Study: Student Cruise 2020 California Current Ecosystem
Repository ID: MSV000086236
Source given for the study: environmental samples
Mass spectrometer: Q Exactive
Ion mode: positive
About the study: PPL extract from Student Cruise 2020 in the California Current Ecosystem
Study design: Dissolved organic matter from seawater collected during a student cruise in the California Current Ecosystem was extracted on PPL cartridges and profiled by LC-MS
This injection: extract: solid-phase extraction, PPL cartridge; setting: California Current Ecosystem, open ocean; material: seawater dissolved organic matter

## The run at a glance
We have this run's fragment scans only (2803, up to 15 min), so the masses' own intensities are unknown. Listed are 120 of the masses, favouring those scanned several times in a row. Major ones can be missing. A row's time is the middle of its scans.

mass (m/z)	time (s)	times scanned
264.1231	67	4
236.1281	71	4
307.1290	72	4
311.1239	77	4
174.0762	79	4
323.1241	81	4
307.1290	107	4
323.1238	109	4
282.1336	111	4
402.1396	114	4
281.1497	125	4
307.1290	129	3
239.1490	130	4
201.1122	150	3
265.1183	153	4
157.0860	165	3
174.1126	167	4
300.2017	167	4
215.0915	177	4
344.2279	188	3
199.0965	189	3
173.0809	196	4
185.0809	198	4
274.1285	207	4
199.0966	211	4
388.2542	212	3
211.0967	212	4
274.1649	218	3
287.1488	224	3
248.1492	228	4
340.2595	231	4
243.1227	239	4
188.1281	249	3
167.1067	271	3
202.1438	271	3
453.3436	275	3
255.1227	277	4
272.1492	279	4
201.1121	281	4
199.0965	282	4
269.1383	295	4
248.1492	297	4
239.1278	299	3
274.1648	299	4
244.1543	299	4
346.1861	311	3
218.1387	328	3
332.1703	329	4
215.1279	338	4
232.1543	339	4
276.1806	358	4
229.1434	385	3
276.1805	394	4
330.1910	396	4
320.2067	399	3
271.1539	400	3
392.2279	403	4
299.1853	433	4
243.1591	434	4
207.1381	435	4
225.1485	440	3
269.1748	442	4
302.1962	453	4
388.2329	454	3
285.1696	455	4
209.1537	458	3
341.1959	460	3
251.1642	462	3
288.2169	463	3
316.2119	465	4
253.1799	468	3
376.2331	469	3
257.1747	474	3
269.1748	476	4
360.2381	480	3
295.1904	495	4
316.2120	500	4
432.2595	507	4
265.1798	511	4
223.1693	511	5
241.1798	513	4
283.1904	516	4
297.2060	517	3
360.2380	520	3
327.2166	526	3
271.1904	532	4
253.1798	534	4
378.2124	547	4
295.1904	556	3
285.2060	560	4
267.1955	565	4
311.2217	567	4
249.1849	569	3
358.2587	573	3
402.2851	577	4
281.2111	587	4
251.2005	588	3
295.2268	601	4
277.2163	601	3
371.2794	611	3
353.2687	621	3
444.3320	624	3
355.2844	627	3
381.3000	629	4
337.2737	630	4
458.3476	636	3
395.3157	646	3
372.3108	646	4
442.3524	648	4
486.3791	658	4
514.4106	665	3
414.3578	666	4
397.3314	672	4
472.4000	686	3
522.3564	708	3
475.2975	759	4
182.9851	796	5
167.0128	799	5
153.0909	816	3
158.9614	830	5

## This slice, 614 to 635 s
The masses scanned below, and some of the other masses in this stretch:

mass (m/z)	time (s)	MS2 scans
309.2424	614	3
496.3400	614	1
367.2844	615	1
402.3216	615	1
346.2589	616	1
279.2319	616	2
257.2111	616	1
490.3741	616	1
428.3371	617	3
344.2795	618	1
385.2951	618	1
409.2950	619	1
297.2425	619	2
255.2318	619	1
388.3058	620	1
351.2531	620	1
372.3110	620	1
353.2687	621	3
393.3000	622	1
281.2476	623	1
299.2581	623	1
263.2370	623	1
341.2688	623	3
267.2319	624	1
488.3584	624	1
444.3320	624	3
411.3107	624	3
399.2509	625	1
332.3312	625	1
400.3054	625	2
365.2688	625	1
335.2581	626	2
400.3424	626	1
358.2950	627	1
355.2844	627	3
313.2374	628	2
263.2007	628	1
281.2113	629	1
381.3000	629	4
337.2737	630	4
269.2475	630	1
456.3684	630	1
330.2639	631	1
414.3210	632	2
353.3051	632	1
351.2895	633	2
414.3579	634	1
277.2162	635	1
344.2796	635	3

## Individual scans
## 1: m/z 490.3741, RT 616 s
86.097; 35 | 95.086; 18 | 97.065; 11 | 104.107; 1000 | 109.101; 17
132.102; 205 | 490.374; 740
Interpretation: The ion is C26H52NO7+. Confidence 0.99.
Assigned peaks: 490.374 = precursor | 132.102 = C6H14NO2+ | 104.107 = C5H14NO+

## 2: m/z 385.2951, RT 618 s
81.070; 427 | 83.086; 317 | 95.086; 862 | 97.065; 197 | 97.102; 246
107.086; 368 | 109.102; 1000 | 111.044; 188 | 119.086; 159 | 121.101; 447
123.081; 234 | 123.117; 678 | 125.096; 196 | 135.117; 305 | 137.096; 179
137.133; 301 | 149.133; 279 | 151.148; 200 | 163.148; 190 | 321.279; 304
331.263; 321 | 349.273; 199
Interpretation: Ion C22H41O5+, likely [M+H]+ of C22H40O5; structure open. Confidence 0.87.
Assigned peaks: 331.263 = C22H35O2+ (3 H2O lost) | 163.148 = C12H19+ | 151.148 = C11H19+ | 149.133 = C11H17+ | 137.133 = C10H17+ | 119.086 = C9H11+ | 111.044 = C6H7O2+ | 109.102 = C8H13+ | 107.086 = C8H11+ | 97.102 = C7H13+ | 97.065 = C6H9O+ | 95.086 = C7H11+ | 83.086 = C6H11+ | 81.070 = C6H9+

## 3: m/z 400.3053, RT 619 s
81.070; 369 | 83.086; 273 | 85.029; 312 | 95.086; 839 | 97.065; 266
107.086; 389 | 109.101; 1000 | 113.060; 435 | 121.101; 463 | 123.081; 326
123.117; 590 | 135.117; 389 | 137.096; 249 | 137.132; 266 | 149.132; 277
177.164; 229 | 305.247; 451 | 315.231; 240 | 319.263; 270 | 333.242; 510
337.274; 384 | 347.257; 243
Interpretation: The ion is C22H42NO5+. Confidence 1.00.
Assigned peaks: 319.263 = C21H35O2+ | 177.164 = C13H21+ | 149.132 = C11H17+ | 137.132 = C10H17+ | 113.060 = C6H9O2+ | 109.101 = C8H13+ | 107.086 = C8H11+ | 97.065 = C6H9O+ | 95.086 = C7H11+ | 85.029 = C4H5O2+ | 83.086 = C6H11+ | 81.070 = C6H9+

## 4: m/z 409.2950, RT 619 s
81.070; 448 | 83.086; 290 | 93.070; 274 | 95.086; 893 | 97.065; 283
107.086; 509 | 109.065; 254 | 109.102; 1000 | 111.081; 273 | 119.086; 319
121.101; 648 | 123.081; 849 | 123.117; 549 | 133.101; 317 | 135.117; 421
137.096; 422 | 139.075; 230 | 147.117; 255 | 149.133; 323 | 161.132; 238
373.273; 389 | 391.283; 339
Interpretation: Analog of 6-Oxocativic acid (CC1=CC(=O)C2C(C)(C)CCCC2(C)C1CCC(C)CC(=O)O); mass difference +88.0524, +C4H8O2. 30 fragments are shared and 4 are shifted. Formula C24H40O5, [M+H]+. The link is tentative.
Assigned peaks: 161.132 = C12H17+ | 149.133 = C11H17+ | 119.086 = C9H11+ | 109.102 = C8H13+ | 109.065 = C7H9O+ | 107.086 = C8H11+ | 97.065 = C6H9O+ | 95.086 = C7H11+ | 93.070 = C7H9+ | 83.086 = C6H11+ | 81.070 = C6H9+

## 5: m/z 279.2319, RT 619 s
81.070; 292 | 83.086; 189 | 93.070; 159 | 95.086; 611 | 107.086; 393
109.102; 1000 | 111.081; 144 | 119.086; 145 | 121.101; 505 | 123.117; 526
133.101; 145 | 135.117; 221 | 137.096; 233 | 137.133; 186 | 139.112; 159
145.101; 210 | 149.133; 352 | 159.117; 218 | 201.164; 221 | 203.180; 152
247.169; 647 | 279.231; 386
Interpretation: The ion is C18H31O2+. Confidence 1.00.
Assigned peaks: 279.231 = precursor | 203.180 = C15H23+ (C3H8O2 lost) | 201.164 = C15H21+ | 149.133 = C11H17+ | 145.101 = C11H13+ | 139.112 = C9H15O+ | 137.133 = C10H17+ | 119.086 = C9H11+ | 111.081 = C7H11O+ | 109.102 = C8H13+ | 107.086 = C8H11+ | 95.086 = C7H11+ | 93.070 = C7H9+ | 83.086 = C6H11+ | 81.070 = C6H9+

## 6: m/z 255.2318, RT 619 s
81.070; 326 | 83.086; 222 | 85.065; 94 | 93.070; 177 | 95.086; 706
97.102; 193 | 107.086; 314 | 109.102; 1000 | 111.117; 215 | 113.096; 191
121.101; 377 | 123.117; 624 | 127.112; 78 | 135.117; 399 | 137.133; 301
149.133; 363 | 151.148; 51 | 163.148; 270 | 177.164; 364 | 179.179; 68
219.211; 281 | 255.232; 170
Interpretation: The ion is C16H31O2+. Confidence 1.00.
Assigned peaks: 255.232 = precursor | 219.211 = C16H27+ (2 H2O lost) | 179.179 = C13H23+ (C3H8O2 lost) | 177.164 = C13H21+ | 151.148 = C11H19+ | 137.133 = C10H17+ | 127.112 = C8H15O+ | 113.096 = C7H13O+ | 111.117 = C8H15+ | 109.102 = C8H13+ | 107.086 = C8H11+ | 97.102 = C7H13+ | 95.086 = C7H11+ | 93.070 = C7H9+ | 85.065 = C5H9O+ | 83.086 = C6H11+ | 81.070 = C6H9+

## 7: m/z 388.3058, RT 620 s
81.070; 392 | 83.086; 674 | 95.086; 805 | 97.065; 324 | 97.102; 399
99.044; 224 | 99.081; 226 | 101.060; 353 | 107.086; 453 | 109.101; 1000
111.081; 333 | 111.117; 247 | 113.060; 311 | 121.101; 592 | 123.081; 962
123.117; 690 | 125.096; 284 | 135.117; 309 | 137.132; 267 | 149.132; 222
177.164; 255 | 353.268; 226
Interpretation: The ion is C21H42NO5+. Confidence 1.00.
Assigned peaks: 177.164 = C13H21+ | 149.132 = C11H17+ | 137.132 = C10H17+ | 113.060 = C6H9O2+ | 111.117 = C8H15+ | 111.081 = C7H11O+ | 109.101 = C8H13+ | 107.086 = C8H11+ | 101.060 = C5H9O2+ | 99.081 = C6H11O+ | 99.044 = C5H7O2+ | 97.102 = C7H13+ | 97.065 = C6H9O+ | 95.086 = C7H11+ | 83.086 = C6H11+ | 81.070 = C6H9+

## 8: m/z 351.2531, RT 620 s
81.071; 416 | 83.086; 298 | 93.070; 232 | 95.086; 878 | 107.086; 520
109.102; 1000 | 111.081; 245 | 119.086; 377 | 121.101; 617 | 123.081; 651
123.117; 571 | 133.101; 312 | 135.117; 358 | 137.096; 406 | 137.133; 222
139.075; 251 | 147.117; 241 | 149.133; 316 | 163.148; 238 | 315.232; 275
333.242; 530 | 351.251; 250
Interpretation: The ion is C21H35O4+. Confidence 1.00.
Assigned peaks: 351.251 = precursor | 315.232 = C21H31O2+ (2 H2O lost) | 163.148 = C12H19+ | 149.133 = C11H17+ | 137.133 = C10H17+ | 119.086 = C9H11+ | 111.081 = C7H11O+ | 109.102 = C8H13+ | 107.086 = C8H11+ | 95.086 = C7H11+ | 93.070 = C7H9+ | 83.086 = C6H11+ | 81.071 = C6H9+

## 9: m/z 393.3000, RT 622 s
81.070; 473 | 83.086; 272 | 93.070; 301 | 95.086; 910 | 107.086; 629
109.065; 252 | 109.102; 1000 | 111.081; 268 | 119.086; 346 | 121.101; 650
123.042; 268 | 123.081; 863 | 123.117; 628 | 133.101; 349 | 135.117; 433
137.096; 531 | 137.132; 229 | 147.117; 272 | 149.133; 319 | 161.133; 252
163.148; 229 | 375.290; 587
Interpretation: The ion is C24H41O4+. Confidence 0.99.
Assigned peaks: 375.290 = C24H39O3+ (H2O lost) | 163.148 = C12H19+ | 161.133 = C12H17+ | 149.133 = C11H17+ | 137.132 = C10H17+ | 119.086 = C9H11+ | 111.081 = C7H11O+ | 109.102 = C8H13+ | 109.065 = C7H9O+ | 107.086 = C8H11+ | 95.086 = C7H11+ | 93.070 = C7H9+ | 83.086 = C6H11+ | 81.070 = C6H9+

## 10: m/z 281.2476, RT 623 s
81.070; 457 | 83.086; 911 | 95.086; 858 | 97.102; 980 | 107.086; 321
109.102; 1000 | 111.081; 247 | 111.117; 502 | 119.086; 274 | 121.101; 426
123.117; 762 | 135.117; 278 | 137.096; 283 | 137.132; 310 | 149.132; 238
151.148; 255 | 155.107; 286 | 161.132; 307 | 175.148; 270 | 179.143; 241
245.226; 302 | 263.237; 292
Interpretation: The ion is C18H33O2+. Confidence 1.00.
Assigned peaks: 263.237 = C18H31O+ (H2O lost) | 245.226 = C18H29+ (2 H2O lost) | 179.143 = C12H19O+ | 155.107 = C9H15O2+ | 151.148 = C11H19+ | 149.132 = C11H17+ | 137.132 = C10H17+ | 119.086 = C9H11+ | 111.117 = C8H15+ | 111.081 = C7H11O+ | 109.102 = C8H13+ | 107.086 = C8H11+ | 97.102 = C7H13+ | 95.086 = C7H11+ | 83.086 = C6H11+ | 81.070 = C6H9+

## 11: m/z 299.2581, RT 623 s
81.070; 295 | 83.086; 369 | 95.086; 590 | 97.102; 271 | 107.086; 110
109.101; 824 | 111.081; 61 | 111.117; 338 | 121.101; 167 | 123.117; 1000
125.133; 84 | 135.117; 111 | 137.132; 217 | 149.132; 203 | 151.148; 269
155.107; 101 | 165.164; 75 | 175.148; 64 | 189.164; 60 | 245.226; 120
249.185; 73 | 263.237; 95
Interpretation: The ion is C18H35O3+. Confidence 1.00.
Assigned peaks: 263.237 = C18H31O+ (2 H2O lost) | 245.226 = C18H29+ (3 H2O lost) | 165.164 = C12H21+ | 155.107 = C9H15O2+ | 151.148 = C11H19+ | 149.132 = C11H17+ | 137.132 = C10H17+ | 125.133 = C9H17+ | 111.117 = C8H15+ | 111.081 = C7H11O+ | 109.101 = C8H13+ | 107.086 = C8H11+ | 97.102 = C7H13+ | 95.086 = C7H11+ | 83.086 = C6H11+ | 81.070 = C6H9+

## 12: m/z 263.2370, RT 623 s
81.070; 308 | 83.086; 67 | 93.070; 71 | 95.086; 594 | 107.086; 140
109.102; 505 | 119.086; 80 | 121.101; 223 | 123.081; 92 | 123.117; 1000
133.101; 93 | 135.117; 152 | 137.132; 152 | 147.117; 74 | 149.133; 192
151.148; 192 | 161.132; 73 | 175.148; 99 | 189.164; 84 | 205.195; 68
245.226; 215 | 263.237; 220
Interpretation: The ion is C18H31O+. Confidence 0.99.
Assigned peaks: 263.237 = precursor | 245.226 = C18H29+ (H2O lost) | 205.195 = C15H25+ (C3H6O lost) | 189.164 = C14H21+ (C4H10O lost) | 175.148 = C13H19+ (C5H12O lost) | 161.132 = C12H17+ | 151.148 = C11H19+ | 149.133 = C11H17+ | 137.132 = C10H17+ | 119.086 = C9H11+ | 109.102 = C8H13+ | 107.086 = C8H11+ | 95.086 = C7H11+ | 93.070 = C7H9+ | 83.086 = C6H11+ | 81.070 = C6H9+

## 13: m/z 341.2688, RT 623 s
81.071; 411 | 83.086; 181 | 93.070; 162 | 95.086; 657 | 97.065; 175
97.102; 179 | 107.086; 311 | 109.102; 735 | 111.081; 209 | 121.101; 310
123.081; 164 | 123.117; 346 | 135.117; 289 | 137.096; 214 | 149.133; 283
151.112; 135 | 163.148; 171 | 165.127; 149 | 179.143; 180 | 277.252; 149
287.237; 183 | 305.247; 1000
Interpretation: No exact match. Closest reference: FA 18:2;O3 ([M+H-H2O]+ 311.2217), shifted by +30.0470 (+C2H6). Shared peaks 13, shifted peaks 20. That gives C20H37O4+. The scaffold is a hypothesis.
Assigned peaks: 305.247 = C20H33O2+ (2 H2O lost) | 287.237 = C20H31O+ (3 H2O lost) | 179.143 = C12H19O+ | 165.127 = C11H17O+ | 163.148 = C12H19+ | 151.112 = C10H15O+ | 149.133 = C11H17+ | 111.081 = C7H11O+ | 109.102 = C8H13+ | 107.086 = C8H11+ | 97.102 = C7H13+ | 97.065 = C6H9O+ | 95.086 = C7H11+ | 93.070 = C7H9+ | 83.086 = C6H11+ | 81.071 = C6H9+

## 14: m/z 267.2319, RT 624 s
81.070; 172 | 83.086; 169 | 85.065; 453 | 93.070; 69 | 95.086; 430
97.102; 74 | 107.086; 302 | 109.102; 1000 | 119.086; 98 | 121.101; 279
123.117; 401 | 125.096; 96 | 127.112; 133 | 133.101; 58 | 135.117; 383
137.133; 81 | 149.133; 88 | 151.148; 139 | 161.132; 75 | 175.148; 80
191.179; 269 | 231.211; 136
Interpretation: Ion C17H31O2+, likely [M+H]+ of C17H30O2; structure open. Confidence 0.80.
Assigned peaks: 231.211 = C17H27+ (2 H2O lost) | 191.179 = C14H23+ (C3H8O2 lost) | 151.148 = C11H19+ | 149.133 = C11H17+ | 137.133 = C10H17+ | 127.112 = C8H15O+ | 119.086 = C9H11+ | 109.102 = C8H13+ | 107.086 = C8H11+ | 97.102 = C7H13+ | 95.086 = C7H11+ | 93.070 = C7H9+ | 85.065 = C5H9O+ | 83.086 = C6H11+ | 81.070 = C6H9+

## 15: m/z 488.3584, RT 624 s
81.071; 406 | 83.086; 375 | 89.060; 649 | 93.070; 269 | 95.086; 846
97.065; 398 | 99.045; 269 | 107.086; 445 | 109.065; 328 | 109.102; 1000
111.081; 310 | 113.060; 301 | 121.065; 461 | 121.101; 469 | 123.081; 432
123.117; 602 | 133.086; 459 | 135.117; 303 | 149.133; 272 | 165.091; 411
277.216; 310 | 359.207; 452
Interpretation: Best ion formula, uncertain: C26H50NO7+. Confidence 0.75.
Assigned peaks: 359.207 = C18H31O7+ | 165.091 = C10H13O2+ | 149.133 = C11H17+ | 121.065 = C8H9O+ | 113.060 = C6H9O2+ | 111.081 = C7H11O+ | 109.102 = C8H13+ | 109.065 = C7H9O+ | 107.086 = C8H11+ | 99.045 = C5H7O2+ | 97.065 = C6H9O+ | 95.086 = C7H11+ | 93.070 = C7H9+ | 83.086 = C6H11+ | 81.071 = C6H9+

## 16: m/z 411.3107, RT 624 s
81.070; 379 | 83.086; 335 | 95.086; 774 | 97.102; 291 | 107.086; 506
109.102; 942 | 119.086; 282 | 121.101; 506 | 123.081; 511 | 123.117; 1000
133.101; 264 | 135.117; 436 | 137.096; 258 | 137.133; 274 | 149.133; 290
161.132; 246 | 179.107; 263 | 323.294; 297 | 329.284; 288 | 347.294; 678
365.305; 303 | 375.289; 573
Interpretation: Ion C24H43O5+, likely [M+H]+ of C24H42O5; structure open. Confidence 0.84.
Assigned peaks: 375.289 = C24H39O3+ (2 H2O lost) | 365.305 = C23H41O3+ (CH2O2 lost) | 347.294 = C23H39O2+ (CH2O2 + H2O lost) | 179.107 = C11H15O2+ | 161.132 = C12H17+ | 149.133 = C11H17+ | 137.133 = C10H17+ | 119.086 = C9H11+ | 109.102 = C8H13+ | 107.086 = C8H11+ | 97.102 = C7H13+ | 95.086 = C7H11+ | 83.086 = C6H11+ | 81.070 = C6H9+

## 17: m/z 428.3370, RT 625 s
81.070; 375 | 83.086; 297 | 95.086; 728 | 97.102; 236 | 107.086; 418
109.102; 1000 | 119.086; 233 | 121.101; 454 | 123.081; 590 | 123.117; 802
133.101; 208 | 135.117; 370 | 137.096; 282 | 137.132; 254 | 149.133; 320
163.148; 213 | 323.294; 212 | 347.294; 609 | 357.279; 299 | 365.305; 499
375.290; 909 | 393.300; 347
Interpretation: The ion is C24H46NO5+. Confidence 0.99.
Assigned peaks: 393.300 = C24H41O4+ (H2O + NH3 lost) | 375.290 = C24H39O3+ (2 H2O + NH3 lost) | 365.305 = C23H41O3+ (CH5NO2 lost) | 347.294 = C23H39O2+ | 163.148 = C12H19+ | 149.133 = C11H17+ | 137.132 = C10H17+ | 119.086 = C9H11+ | 109.102 = C8H13+ | 107.086 = C8H11+ | 97.102 = C7H13+ | 95.086 = C7H11+ | 83.086 = C6H11+ | 81.070 = C6H9+

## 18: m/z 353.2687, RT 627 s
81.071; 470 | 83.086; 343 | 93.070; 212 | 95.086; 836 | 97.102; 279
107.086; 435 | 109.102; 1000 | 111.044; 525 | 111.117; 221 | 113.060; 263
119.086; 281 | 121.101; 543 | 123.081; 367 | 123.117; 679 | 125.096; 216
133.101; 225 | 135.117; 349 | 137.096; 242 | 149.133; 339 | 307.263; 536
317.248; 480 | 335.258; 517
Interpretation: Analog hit: bempedoic acid | CC(C)(CCCCCC(O)CCCCCC(C)(C)C(=O)O)C(=O)O | [M+H-2H2O]+ | delta +44.0262 | +C2H4O. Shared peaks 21, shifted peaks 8. That gives C21H37O4+. The scaffold is a hypothesis.
Assigned peaks: 335.258 = C21H35O3+ (H2O lost) | 317.248 = C21H33O2+ (2 H2O lost) | 149.133 = C11H17+ | 119.086 = C9H11+ | 111.117 = C8H15+ | 109.102 = C8H13+ | 107.086 = C8H11+ | 97.102 = C7H13+ | 95.086 = C7H11+ | 93.070 = C7H9+ | 83.086 = C6H11+ | 81.071 = C6H9+

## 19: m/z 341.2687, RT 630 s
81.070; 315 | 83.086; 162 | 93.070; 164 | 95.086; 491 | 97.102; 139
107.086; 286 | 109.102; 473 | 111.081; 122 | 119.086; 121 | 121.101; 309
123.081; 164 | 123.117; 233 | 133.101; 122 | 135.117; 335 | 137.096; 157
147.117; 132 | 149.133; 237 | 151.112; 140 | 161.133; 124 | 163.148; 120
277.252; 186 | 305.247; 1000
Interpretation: The ion is C20H37O4+. Confidence 1.00.
Assigned peaks: 305.247 = C20H33O2+ (2 H2O lost) | 163.148 = C12H19+ | 161.133 = C12H17+ | 151.112 = C10H15O+ | 149.133 = C11H17+ | 119.086 = C9H11+ | 111.081 = C7H11O+ | 109.102 = C8H13+ | 107.086 = C8H11+ | 97.102 = C7H13+ | 95.086 = C7H11+ | 93.070 = C7H9+ | 83.086 = C6H11+ | 81.070 = C6H9+

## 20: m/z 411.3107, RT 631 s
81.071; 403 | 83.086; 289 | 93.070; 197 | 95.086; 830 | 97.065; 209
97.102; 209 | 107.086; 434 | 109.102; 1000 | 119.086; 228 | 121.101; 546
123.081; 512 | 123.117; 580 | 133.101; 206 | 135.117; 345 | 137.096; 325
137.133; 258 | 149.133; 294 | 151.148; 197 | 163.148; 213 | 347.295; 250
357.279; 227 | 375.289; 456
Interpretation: Ion C24H43O5+, likely [M+H]+ of C24H42O5; structure open. Confidence 0.85.
Assigned peaks: 347.295 = C23H39O2+ (CH2O2 + H2O lost) | 163.148 = C12H19+ | 151.148 = C11H19+ | 149.133 = C11H17+ | 137.133 = C10H17+ | 119.086 = C9H11+ | 109.102 = C8H13+ | 107.086 = C8H11+ | 97.102 = C7H13+ | 97.065 = C6H9O+ | 95.086 = C7H11+ | 93.070 = C7H9+ | 83.086 = C6H11+ | 81.071 = C6H9+

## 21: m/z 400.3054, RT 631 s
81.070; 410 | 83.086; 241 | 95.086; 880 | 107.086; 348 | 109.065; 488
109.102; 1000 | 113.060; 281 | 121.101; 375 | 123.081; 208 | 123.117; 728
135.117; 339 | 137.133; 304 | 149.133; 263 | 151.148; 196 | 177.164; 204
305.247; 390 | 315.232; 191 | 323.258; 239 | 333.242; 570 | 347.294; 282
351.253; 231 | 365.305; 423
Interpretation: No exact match. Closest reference: a known compound, CCCCCCCCCCCCCCC(=O)NC(CCC(=O)O)C(=O)O ([M+H]+ 372.2744), shifted by +28.0313 (+C2H4). 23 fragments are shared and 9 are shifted. Formula C22H41NO5, [M+H]+. Treat the relationship as a lead only.
Assigned peaks: 305.247 = C20H33O2+ | 177.164 = C13H21+ | 151.148 = C11H19+ | 149.133 = C11H17+ | 137.133 = C10H17+ | 113.060 = C6H9O2+ | 109.102 = C8H13+ | 109.065 = C7H9O+ | 107.086 = C8H11+ | 95.086 = C7H11+ | 83.086 = C6H11+ | 81.070 = C6H9+

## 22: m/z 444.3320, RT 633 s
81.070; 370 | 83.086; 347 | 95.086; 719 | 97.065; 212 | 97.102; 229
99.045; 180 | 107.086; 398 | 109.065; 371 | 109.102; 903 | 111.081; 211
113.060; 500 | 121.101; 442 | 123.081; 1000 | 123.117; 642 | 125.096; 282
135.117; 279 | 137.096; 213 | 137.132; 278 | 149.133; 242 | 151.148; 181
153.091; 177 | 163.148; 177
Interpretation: Ion C24H46NO6+, likely [M+NH4]+ of C24H42O6; structure open. Confidence 0.91.
Assigned peaks: 163.148 = C12H19+ | 153.091 = C9H13O2+ | 151.148 = C11H19+ | 149.133 = C11H17+ | 137.132 = C10H17+ | 113.060 = C6H9O2+ | 111.081 = C7H11O+ | 109.102 = C8H13+ | 109.065 = C7H9O+ | 107.086 = C8H11+ | 99.045 = C5H7O2+ | 97.102 = C7H13+ | 97.065 = C6H9O+ | 95.086 = C7H11+ | 83.086 = C6H11+ | 81.070 = C6H9+

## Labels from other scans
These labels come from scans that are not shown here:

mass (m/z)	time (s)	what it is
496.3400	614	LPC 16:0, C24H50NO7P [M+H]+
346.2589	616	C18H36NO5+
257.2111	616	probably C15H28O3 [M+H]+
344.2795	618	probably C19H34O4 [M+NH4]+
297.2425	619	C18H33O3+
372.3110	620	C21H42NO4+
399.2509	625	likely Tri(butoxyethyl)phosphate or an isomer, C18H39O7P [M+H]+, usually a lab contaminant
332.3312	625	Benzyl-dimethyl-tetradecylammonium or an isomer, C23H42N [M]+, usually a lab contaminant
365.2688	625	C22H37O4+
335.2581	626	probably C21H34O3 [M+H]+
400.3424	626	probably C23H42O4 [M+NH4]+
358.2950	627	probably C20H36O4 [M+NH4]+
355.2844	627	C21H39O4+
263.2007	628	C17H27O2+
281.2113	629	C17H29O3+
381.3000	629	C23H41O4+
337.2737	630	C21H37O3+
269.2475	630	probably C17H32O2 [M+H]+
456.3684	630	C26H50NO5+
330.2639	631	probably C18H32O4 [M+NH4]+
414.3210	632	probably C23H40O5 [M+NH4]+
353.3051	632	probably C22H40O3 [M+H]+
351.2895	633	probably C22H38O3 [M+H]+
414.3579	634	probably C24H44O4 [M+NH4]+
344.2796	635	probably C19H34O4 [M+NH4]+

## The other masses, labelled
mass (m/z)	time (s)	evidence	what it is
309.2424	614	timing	probably [M+H-H2O]+ of the molecule that gives 344.2795 (C19H34O4)
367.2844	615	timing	probably [M+H-H2O]+ of the molecule that gives 385.2951 (C22H40O5)
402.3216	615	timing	probably [M+NH4]+ of the molecule that gives 385.2951 (C22H40O5)
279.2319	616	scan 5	C18H31O2+
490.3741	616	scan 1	C26H52NO7+
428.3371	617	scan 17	C24H46NO5+
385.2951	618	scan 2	probably C22H40O5 [M+H]+
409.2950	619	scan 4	probably C24H40O5 [M+H]+
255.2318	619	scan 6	C16H31O2+
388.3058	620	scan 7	C21H42NO5+
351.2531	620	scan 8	C21H35O4+
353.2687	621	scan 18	C21H37O4+
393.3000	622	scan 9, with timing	probably [M+H-H2O]+ of the molecule that gives 411.3107 (C24H42O5)
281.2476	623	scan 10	C18H33O2+
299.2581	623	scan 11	C18H35O3+
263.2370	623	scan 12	C18H31O+
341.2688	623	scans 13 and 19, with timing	probably [M+H]+ of the molecule that gives 358.2950 (C20H36O4)
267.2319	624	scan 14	probably C17H30O2 [M+H]+
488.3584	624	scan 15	tentatively C26H50NO7+
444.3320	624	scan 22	probably C24H42O6 [M+NH4]+
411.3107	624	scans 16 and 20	probably C24H42O5 [M+H]+
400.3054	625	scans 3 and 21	probably C22H41NO5 [M+H]+
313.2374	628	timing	probably [M+H]+ of the molecule that gives 330.2639 (C18H32O4)
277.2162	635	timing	probably [M+H-2H2O]+ of the molecule that gives 330.2639 (C18H32O4)

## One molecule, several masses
- At 618 s, 2 masses probably come from one molecule, C19H34O4: 344.2795 [M+NH4]+ and 309.2424 [M+H-H2O]+.
- At 618 s, 3 masses probably come from one molecule, C22H40O5: 385.2951 [M+H]+, 402.3216 [M+NH4]+ and 367.2844 [M+H-H2O]+.
- At 624 s, 2 masses probably come from one molecule, C24H42O5: 411.3107 [M+H]+ and 393.3000 [M+H-H2O]+.
- At 627 s, 2 masses probably come from one molecule, C20H36O4: 358.2950 [M+NH4]+ and 341.2688 [M+H]+.
- At 631 s, 3 masses probably come from one molecule, C18H32O4: 330.2639 [M+NH4]+, 313.2374 [M+H]+ and 277.2162 [M+H-2H2O]+.